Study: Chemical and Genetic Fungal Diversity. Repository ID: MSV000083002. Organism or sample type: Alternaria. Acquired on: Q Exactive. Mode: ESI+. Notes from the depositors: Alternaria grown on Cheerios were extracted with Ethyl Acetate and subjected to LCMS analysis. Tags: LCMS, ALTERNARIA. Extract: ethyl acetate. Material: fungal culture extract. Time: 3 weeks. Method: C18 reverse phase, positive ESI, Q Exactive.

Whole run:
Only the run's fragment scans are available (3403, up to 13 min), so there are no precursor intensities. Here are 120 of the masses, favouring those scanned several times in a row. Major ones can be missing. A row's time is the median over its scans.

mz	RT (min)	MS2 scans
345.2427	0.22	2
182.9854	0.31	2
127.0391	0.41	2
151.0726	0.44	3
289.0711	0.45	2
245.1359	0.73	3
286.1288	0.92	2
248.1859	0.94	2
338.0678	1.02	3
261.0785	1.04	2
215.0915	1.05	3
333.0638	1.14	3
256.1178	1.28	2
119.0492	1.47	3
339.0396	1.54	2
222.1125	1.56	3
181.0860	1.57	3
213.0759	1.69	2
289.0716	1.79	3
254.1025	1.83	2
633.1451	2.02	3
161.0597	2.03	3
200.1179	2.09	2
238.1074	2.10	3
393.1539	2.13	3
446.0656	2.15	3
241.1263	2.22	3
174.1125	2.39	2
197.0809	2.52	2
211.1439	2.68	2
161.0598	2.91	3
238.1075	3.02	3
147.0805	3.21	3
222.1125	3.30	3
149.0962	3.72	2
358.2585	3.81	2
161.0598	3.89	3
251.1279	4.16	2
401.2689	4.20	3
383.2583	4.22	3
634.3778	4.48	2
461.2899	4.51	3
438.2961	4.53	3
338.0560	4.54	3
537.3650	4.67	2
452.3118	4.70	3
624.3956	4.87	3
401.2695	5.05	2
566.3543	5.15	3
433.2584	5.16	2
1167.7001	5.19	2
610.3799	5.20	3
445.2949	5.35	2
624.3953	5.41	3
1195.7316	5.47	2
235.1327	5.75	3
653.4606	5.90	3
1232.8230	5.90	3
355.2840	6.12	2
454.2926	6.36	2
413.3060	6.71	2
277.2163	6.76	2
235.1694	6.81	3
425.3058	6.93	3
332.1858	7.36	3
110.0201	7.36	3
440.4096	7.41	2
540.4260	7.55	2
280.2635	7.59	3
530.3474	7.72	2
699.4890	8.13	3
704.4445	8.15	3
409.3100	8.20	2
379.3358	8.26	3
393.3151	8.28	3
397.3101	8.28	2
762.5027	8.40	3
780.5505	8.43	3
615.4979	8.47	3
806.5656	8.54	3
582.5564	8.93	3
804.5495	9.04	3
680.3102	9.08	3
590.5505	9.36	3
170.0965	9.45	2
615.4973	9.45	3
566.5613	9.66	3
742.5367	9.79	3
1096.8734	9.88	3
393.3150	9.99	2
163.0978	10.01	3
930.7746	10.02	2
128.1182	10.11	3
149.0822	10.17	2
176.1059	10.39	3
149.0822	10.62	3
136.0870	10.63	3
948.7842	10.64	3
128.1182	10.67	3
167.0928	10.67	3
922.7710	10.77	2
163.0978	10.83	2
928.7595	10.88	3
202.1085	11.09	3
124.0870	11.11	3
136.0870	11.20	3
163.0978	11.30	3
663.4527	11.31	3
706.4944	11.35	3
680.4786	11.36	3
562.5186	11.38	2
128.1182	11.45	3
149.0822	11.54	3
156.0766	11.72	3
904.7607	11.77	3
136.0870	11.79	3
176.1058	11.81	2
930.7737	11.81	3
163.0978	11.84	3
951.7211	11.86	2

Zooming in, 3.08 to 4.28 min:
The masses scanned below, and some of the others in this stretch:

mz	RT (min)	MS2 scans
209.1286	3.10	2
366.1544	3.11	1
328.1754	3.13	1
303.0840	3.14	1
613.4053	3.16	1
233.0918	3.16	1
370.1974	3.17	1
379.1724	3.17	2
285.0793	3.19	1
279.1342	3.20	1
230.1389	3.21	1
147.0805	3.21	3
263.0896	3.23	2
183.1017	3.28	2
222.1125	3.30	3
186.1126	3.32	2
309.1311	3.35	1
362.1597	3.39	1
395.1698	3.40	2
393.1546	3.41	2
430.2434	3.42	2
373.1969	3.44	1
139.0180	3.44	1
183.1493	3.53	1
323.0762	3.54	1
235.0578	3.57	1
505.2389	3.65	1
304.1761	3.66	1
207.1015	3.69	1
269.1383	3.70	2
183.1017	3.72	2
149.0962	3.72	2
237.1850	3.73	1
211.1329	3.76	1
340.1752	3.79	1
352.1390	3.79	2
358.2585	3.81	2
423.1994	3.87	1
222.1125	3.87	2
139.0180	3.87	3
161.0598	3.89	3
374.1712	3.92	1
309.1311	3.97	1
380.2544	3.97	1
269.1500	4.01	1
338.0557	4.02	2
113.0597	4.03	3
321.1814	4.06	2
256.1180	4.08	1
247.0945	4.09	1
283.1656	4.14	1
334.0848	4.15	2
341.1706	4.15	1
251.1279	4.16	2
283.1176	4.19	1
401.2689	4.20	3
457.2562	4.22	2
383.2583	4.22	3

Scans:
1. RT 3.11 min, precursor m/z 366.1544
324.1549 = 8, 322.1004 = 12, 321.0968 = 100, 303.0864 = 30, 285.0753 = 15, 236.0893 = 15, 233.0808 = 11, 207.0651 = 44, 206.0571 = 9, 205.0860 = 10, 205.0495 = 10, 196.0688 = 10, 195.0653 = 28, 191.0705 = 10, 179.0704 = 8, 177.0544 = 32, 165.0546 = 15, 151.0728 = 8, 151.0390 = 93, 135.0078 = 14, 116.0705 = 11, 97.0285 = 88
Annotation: Likely formula C18H20O7 ([M+NH4]+, ion C18H24NO7+).
Peak assignments: 97.0285: C5H5O2+; 151.0390: C8H7O3+; 165.0546: C9H9O3+; 177.0544: C10H9O3+; 179.0704: C10H11O3+; 191.0705: C11H11O3+; 195.0653: C10H11O4+; 205.0495: C11H9O4+; 205.0860: C12H13O3+; 207.0651: C11H11O4+; 233.0808: C13H13O4+; 285.0753: C16H13O5+; 303.0864: C16H15O6+; 321.0968: C16H17O7+

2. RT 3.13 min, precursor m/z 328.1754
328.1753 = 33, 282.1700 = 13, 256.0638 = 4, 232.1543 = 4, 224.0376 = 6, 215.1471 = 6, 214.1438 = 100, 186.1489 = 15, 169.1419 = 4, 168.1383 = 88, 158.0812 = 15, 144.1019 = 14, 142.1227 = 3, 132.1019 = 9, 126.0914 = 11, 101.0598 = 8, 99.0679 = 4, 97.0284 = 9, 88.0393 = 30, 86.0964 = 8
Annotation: Likely formula C16H25NO6 ([M+H]+, ion C16H26NO6+). Likely class: Carboxylic acids and derivatives.
Peak assignments: 86.0964: C5H12N+; 88.0393: C3H6NO2+; 97.0284: C5H5O2+; 101.0598: C5H9O2+; 126.0914: C7H12NO+; 132.1019: C6H14NO2+; 144.1019: C7H14NO2+; 158.0812: C7H12NO3+; 168.1383: C10H18NO+; 186.1489: C10H20NO2+; 214.1438: C11H20NO3+; 232.1543: C11H22NO4+; 282.1700: C15H24NO4+; 328.1753: C16H26NO6+ (precursor)

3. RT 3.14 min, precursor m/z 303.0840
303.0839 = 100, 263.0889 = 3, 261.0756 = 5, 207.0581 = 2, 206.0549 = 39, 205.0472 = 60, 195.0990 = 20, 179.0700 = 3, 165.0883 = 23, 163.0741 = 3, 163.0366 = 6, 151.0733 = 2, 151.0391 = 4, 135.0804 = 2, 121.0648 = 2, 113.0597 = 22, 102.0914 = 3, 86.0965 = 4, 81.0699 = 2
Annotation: Likely formula C14H16O6 ([M+Na]+, ion C14H16NaO6+).
Peak assignments: 81.0699: C6H9+; 113.0597: C6H9O2+; 151.0391: C8H7O3+; 163.0366: C7H8NaO3+; 179.0700: C10H11O3+; 205.0472: C9H10NaO4+; 206.0549: C9H11NaO4+•; 261.0756: C14H13O5+; 303.0839: C14H16NaO6+ (precursor)

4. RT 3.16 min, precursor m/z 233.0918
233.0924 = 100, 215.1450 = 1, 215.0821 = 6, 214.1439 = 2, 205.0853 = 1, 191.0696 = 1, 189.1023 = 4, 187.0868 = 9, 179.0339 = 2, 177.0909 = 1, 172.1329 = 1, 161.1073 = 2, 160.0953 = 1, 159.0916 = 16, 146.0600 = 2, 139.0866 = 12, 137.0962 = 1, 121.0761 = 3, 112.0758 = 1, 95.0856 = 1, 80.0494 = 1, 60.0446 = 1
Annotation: Likely formula C12H12N2O3 ([M+H]+, ion C12H13N2O3+).
Peak assignments: 60.0446: C2H6NO+; 80.0494: C5H6N+; 112.0758: C6H10NO+; 121.0761: C7H9N2+; 137.0962: C9H13O+; 146.0600: C9H8NO+; 159.0916: C10H11N2+; 161.1073: C10H13N2+; 177.0909: C11H13O2+; 187.0868: C11H11N2O+; 189.1023: C11H13N2O+; 191.0696: C11H11O3+; 215.0821: C12H11N2O2+; 233.0924: C12H13N2O3+ (precursor)

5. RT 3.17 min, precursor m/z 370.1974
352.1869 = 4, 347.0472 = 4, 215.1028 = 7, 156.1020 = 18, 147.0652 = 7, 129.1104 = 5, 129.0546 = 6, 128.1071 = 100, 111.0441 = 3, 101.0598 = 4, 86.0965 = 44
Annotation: Likely formula C17H27N3O6 ([M+H]+, ion C17H28N3O6+). Likely class: Carboxylic acids and derivatives.
Peak assignments: 86.0965: C5H12N+; 128.1071: C7H14NO+; 129.0546: C6H9O3+; 147.0652: C6H11O4+; 156.1020: C8H14NO2+; 215.1028: C9H15N2O4+

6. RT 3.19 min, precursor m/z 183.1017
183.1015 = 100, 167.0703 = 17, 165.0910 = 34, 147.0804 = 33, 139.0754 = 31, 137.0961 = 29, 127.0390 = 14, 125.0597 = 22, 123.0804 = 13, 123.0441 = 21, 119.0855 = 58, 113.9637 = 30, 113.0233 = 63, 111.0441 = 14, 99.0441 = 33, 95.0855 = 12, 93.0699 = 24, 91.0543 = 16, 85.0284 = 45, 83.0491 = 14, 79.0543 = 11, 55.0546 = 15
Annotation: The ion is C10H15O3+.
Peak assignments: 55.0546: C4H7+; 79.0543: C6H7+; 83.0491: C5H7O+; 85.0284: C4H5O2+; 91.0543: C7H7+; 93.0699: C7H9+; 95.0855: C7H11+; 99.0441: C5H7O2+; 111.0441: C6H7O2+; 113.0233: C5H5O3+; 119.0855: C9H11+; 123.0441: C7H7O2+; 123.0804: C8H11O+; 125.0597: C7H9O2+; 127.0390: C6H7O3+; 137.0961: C9H13O+; 139.0754: C8H11O2+; 147.0804: C10H11O+; 165.0910: C10H13O2+; 167.0703: C9H11O3+; 183.1015: C10H15O3+ (precursor)

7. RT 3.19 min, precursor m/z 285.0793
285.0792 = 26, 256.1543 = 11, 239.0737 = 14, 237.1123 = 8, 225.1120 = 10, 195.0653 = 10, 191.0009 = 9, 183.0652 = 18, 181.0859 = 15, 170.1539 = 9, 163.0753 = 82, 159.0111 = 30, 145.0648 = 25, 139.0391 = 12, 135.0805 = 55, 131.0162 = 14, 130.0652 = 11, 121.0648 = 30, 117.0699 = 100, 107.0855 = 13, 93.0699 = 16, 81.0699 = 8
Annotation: The ion is C13H17O5S+.
Peak assignments: 81.0699: C6H9+; 93.0699: C7H9+; 107.0855: C8H11+; 117.0699: C9H9+; 121.0648: C8H9O+; 131.0162: C5H7O2S+; 135.0805: C9H11O+; 139.0391: C7H7O3+; 145.0648: C10H9O+; 159.0111: C6H7O3S+; 163.0753: C10H11O2+; 181.0859: C10H13O3+; 183.0652: C9H11O4+; 191.0009: C6H7O5S+; 195.0653: C10H11O4+; 225.1120: C12H17O4+; 237.1123: C13H17O4+; 239.0737: C12H15O3S+; 285.0792: C13H17O5S+ (precursor)

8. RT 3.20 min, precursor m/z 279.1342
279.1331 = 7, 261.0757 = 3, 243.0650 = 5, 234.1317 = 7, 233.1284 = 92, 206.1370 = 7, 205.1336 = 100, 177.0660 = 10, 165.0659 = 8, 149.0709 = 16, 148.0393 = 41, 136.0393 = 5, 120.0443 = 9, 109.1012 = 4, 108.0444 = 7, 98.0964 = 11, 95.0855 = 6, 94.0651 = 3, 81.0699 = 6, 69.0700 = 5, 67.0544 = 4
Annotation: Tentative composition C14H19N2O4+.
Peak assignments: 67.0544: C5H7+; 69.0700: C5H9+; 81.0699: C6H9+; 95.0855: C7H11+; 98.0964: C6H12N+; 108.0444: C6H6NO+; 120.0443: C7H6NO+; 136.0393: C7H6NO2+; 148.0393: C8H6NO2+; 149.0709: C8H9N2O+; 165.0659: C8H9N2O2+; 177.0660: C9H9N2O2+; 205.1336: C12H17N2O+; 233.1284: C13H17N2O2+; 279.1331: C14H19N2O4+ (precursor)

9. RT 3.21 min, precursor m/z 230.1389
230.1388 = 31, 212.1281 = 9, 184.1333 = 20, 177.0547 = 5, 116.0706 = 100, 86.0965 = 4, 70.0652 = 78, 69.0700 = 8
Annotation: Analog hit: 3-hydroxydecanoyl proline | CCCCCCCC(O)CC(=O)N1CCCC1C(=O)O | [M+H]+ | delta -56.0626 | -C4H8. That gives C11H19NO4 ([M+H]+). Likely change: C4H8 fewer (shorter chain). The scaffold is a hypothesis.
Peak assignments: 69.0700: C5H9+; 70.0652: C4H8N+; 116.0706: C5H10NO2+; 184.1333: C10H18NO2+; 212.1281: C11H18NO3+; 230.1388: C11H20NO4+ (precursor)

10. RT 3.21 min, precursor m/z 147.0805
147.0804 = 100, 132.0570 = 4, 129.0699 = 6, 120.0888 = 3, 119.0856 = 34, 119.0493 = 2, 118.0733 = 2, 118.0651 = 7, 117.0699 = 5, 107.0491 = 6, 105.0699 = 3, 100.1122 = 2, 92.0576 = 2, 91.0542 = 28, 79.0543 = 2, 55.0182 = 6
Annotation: The ion is C10H11O+.
Peak assignments: 55.0182: C3H3O+; 79.0543: C6H7+; 91.0542: C7H7+; 105.0699: C8H9+; 107.0491: C7H7O+; 117.0699: C9H9+; 119.0493: C8H7O+; 119.0856: C9H11+; 129.0699: C10H9+; 132.0570: C9H8O+•; 147.0804: C10H11O+ (precursor)

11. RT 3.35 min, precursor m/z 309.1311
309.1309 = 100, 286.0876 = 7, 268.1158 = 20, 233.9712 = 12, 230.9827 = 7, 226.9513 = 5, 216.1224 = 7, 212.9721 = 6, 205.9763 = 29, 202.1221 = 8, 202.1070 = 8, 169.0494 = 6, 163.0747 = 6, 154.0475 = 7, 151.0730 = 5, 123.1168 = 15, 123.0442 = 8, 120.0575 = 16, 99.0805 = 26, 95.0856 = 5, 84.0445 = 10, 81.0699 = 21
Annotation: Likely formula C14H22O6 ([M+Na]+, ion C14H22NaO6+). A better scan would help confirm this.
Peak assignments: 81.0699: C6H9+; 95.0856: C7H11+; 99.0805: C6H11O+; 120.0575: C8H8O+•; 123.0442: C7H7O2+; 123.1168: C9H15+; 151.0730: C7H12NaO2+; 163.0747: C10H11O2+; 169.0494: C8H9O4+; 309.1309: C14H22NaO6+ (precursor)

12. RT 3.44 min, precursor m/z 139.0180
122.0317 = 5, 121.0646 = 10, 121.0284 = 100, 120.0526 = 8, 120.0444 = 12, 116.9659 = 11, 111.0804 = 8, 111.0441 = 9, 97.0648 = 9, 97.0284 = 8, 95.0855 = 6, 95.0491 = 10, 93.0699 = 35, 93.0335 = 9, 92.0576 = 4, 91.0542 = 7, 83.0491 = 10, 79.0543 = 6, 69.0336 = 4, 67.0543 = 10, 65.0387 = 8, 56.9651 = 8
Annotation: By mass alone: 65.0387 C5H5+.

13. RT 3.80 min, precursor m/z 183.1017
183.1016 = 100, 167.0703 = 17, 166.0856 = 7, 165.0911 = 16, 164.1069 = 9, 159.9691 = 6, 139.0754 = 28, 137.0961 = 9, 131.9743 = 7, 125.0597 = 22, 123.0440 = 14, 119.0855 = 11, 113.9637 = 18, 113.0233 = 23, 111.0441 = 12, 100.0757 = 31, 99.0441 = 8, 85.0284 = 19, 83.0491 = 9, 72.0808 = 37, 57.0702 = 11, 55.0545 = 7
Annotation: The ion is C10H15O3+.
Peak assignments: 55.0545: C4H7+; 57.0702: C4H9+; 83.0491: C5H7O+; 85.0284: C4H5O2+; 99.0441: C5H7O2+; 111.0441: C6H7O2+; 113.0233: C5H5O3+; 119.0855: C9H11+; 123.0440: C7H7O2+; 125.0597: C7H9O2+; 137.0961: C9H13O+; 139.0754: C8H11O2+; 165.0911: C10H13O2+; 167.0703: C9H11O3+; 183.1016: C10H15O3+ (precursor)

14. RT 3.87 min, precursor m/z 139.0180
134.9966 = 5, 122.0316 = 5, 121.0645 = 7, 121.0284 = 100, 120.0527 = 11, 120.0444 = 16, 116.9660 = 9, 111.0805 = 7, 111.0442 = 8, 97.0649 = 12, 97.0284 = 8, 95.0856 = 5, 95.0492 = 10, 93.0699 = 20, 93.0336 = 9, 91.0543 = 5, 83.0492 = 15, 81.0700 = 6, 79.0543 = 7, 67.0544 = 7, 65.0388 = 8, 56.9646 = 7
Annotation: Likely calcium adduct ion: CaC4H7N2O+. A better scan would help confirm this.

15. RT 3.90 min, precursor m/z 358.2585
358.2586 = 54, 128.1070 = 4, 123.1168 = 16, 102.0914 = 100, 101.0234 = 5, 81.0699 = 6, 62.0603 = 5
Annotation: Tentative composition C19H36NO5+.
Ranked candidates for C19H35NO5 [M+H]+: CCCCOC(=O)CCC(=O)OC1CC(C)(C)N(CCO)C(C)(C)C1 (in silico), p=0.12; none of these, p=0.88
Peak assignments: 62.0603: C2H8NO+; 81.0699: C6H9+; 101.0234: C4H5O3+; 102.0914: C5H12NO+; 123.1168: C9H15+; 128.1070: C7H14NO+; 358.2586: C19H36NO5+ (precursor)

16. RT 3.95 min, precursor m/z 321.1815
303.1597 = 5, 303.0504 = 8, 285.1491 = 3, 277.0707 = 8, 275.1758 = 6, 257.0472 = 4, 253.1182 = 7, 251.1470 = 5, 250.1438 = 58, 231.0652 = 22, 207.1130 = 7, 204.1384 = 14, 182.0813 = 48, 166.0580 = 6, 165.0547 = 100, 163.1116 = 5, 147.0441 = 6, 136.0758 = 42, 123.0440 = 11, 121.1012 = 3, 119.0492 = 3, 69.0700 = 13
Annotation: Likely formula C17H24N2O4 ([M+H]+, ion C17H25N2O4+).
Ranked candidates for C17H24N2O4 [M+H]+: CC(C)=CCOc1ccc(CC(NC(=O)C(C)N)C(=O)O)cc1 (in silico), p=0.15; none of these, p=0.85
Peak assignments: 69.0700: C5H9+; 123.0440: C7H7O2+; 136.0758: C8H10NO+; 147.0441: C9H7O2+; 163.1116: C11H15O+; 165.0547: C9H9O3+; 182.0813: C9H12NO3+; 204.1384: C13H18NO+; 207.1130: C11H15N2O2+; 250.1438: C14H20NO3+; 253.1182: C12H17N2O4+; 275.1758: C16H23N2O2+

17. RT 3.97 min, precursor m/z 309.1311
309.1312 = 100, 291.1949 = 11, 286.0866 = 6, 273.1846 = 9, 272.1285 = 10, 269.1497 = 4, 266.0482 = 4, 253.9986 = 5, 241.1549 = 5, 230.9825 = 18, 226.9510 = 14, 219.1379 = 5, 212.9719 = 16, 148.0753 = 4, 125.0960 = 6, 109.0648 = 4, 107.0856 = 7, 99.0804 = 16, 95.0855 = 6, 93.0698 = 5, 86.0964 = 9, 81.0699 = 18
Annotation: By mass alone: 148.0753 C9H10NO+, 125.0960 C8H13O+, 109.0648 C7H9O+, 107.0856 C8H11+, 99.0804 C6H11O+, 95.0855 C7H11+, 93.0698 C7H9+, 86.0964 C5H12N+, 81.0699 C6H9+. Often a marker: 86.0964 (leucine or isoleucine immonium); isomers are possible.

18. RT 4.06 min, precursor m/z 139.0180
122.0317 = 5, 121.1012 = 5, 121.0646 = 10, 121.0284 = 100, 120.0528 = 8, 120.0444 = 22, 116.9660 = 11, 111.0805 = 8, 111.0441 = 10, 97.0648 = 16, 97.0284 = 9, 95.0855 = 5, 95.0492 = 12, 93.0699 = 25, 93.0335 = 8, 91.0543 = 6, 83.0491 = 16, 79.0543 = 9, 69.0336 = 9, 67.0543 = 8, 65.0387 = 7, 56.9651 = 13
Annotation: Likely calcium adduct ion: CaC4H7N2O+. A better scan would help confirm this.

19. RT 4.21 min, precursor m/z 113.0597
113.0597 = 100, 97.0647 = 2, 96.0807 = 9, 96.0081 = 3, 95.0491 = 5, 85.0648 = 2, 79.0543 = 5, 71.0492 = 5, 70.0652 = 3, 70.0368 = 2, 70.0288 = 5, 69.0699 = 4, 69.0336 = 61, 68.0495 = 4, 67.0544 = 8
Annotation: Tentatively (Hydroxyethyl)methacrylate, C=C(C)C(=O)OCCO (C6H10O3, [M+H-H2O]+).
Ranked candidates for C6H10O3 [M+H-H2O]+: (Hydroxyethyl)methacrylate, C=C(C)C(=O)OCCO, p=0.66; none of these, p=0.34
Peak assignments: 67.0544: C5H7+; 69.0336: C4H5O+; 69.0699: C5H9+; 71.0492: C4H7O+; 95.0491: C6H7O+; 113.0597: C6H9O2+ (precursor)

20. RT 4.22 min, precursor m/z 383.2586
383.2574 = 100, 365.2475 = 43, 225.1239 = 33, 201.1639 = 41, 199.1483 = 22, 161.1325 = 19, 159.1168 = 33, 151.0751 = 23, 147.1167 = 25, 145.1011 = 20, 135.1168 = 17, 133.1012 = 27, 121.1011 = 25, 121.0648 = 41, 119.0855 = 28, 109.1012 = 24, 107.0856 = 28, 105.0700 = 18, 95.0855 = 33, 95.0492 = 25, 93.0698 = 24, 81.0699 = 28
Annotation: Losses from the precursor: H2O to 365.2475. By mass alone: 161.1325 C12H17+, 159.1168 C12H15+, 147.1167 C11H15+, 145.1011 C11H13+, 135.1168 C10H15+, 133.1012 C10H13+, 121.1011 C9H13+, 121.0648 C8H9O+, 119.0855 C9H11+, 109.1012 C8H13+, 107.0856 C8H11+, 105.0700 C8H9+, 95.0855 C7H11+, 95.0492 C6H7O+, 93.0698 C7H9+, 81.0699 C6H9+.

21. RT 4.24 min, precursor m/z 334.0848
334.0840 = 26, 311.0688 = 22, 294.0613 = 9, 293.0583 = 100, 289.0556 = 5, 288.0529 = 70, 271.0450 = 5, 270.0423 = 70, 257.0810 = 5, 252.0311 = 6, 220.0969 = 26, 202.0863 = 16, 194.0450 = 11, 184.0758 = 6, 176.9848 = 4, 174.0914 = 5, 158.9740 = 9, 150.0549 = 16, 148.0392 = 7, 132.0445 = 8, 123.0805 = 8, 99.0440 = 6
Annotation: By mass alone: 123.0805 C8H11O+, 99.0440 C5H7O2+.

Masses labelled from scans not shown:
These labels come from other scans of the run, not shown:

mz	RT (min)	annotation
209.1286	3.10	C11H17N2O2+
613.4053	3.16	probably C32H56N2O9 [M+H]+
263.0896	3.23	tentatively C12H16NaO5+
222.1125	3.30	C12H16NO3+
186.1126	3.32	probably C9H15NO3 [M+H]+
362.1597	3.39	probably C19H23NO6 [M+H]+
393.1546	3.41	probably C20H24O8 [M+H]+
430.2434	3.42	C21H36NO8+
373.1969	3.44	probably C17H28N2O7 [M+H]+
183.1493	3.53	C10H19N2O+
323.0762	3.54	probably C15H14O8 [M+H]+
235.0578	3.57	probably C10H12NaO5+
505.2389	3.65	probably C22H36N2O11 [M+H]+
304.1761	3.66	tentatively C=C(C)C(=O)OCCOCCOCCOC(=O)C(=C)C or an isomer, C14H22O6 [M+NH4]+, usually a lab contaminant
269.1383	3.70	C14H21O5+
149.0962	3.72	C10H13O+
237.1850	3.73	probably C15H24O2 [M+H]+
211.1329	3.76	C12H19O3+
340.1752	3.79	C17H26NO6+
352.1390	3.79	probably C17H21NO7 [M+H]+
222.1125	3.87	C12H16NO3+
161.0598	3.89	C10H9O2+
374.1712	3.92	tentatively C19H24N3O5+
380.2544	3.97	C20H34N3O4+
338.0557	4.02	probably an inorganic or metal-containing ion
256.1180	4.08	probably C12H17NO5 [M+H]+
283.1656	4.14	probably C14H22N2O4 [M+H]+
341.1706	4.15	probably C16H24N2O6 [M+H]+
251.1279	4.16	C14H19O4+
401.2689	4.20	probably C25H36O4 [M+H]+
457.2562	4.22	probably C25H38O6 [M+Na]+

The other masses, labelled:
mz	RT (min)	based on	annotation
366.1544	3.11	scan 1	probably C18H20O7 [M+NH4]+
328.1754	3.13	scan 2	probably C16H25NO6 [M+H]+
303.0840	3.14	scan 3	probably C14H16O6 [M+Na]+
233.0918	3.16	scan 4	probably C12H12N2O3 [M+H]+
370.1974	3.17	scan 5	probably C17H27N3O6 [M+H]+
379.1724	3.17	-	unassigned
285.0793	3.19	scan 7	C13H17O5S+
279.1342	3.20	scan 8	tentatively C14H19N2O4+
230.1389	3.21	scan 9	probably C11H19NO4 [M+H]+
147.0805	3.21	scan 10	C10H11O+
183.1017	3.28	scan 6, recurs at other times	C10H15O3+ (perhaps background, or a peak's tail)
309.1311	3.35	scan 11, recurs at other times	probably C14H22O6 [M+Na]+ (perhaps background, or a peak's tail)
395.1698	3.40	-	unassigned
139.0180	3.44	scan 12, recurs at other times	unassigned (perhaps background, or a peak's tail)
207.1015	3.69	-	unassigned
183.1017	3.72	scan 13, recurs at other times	C10H15O3+ (perhaps background, or a peak's tail)
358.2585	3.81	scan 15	tentatively C19H36NO5+
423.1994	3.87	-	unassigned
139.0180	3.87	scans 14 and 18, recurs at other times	probably a calcium adduct ion (perhaps background, or a peak's tail)
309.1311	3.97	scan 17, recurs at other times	unassigned (perhaps background, or a peak's tail)
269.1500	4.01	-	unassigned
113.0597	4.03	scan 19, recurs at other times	tentatively (Hydroxyethyl)methacrylate, C6H10O3 [M+H-H2O]+, usually a lab contaminant (perhaps background, or a peak's tail)
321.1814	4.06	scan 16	probably C17H24N2O4 [M+H]+
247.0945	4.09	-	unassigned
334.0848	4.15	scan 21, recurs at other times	unassigned (perhaps background, or a peak's tail)
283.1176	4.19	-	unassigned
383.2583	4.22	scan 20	unassigned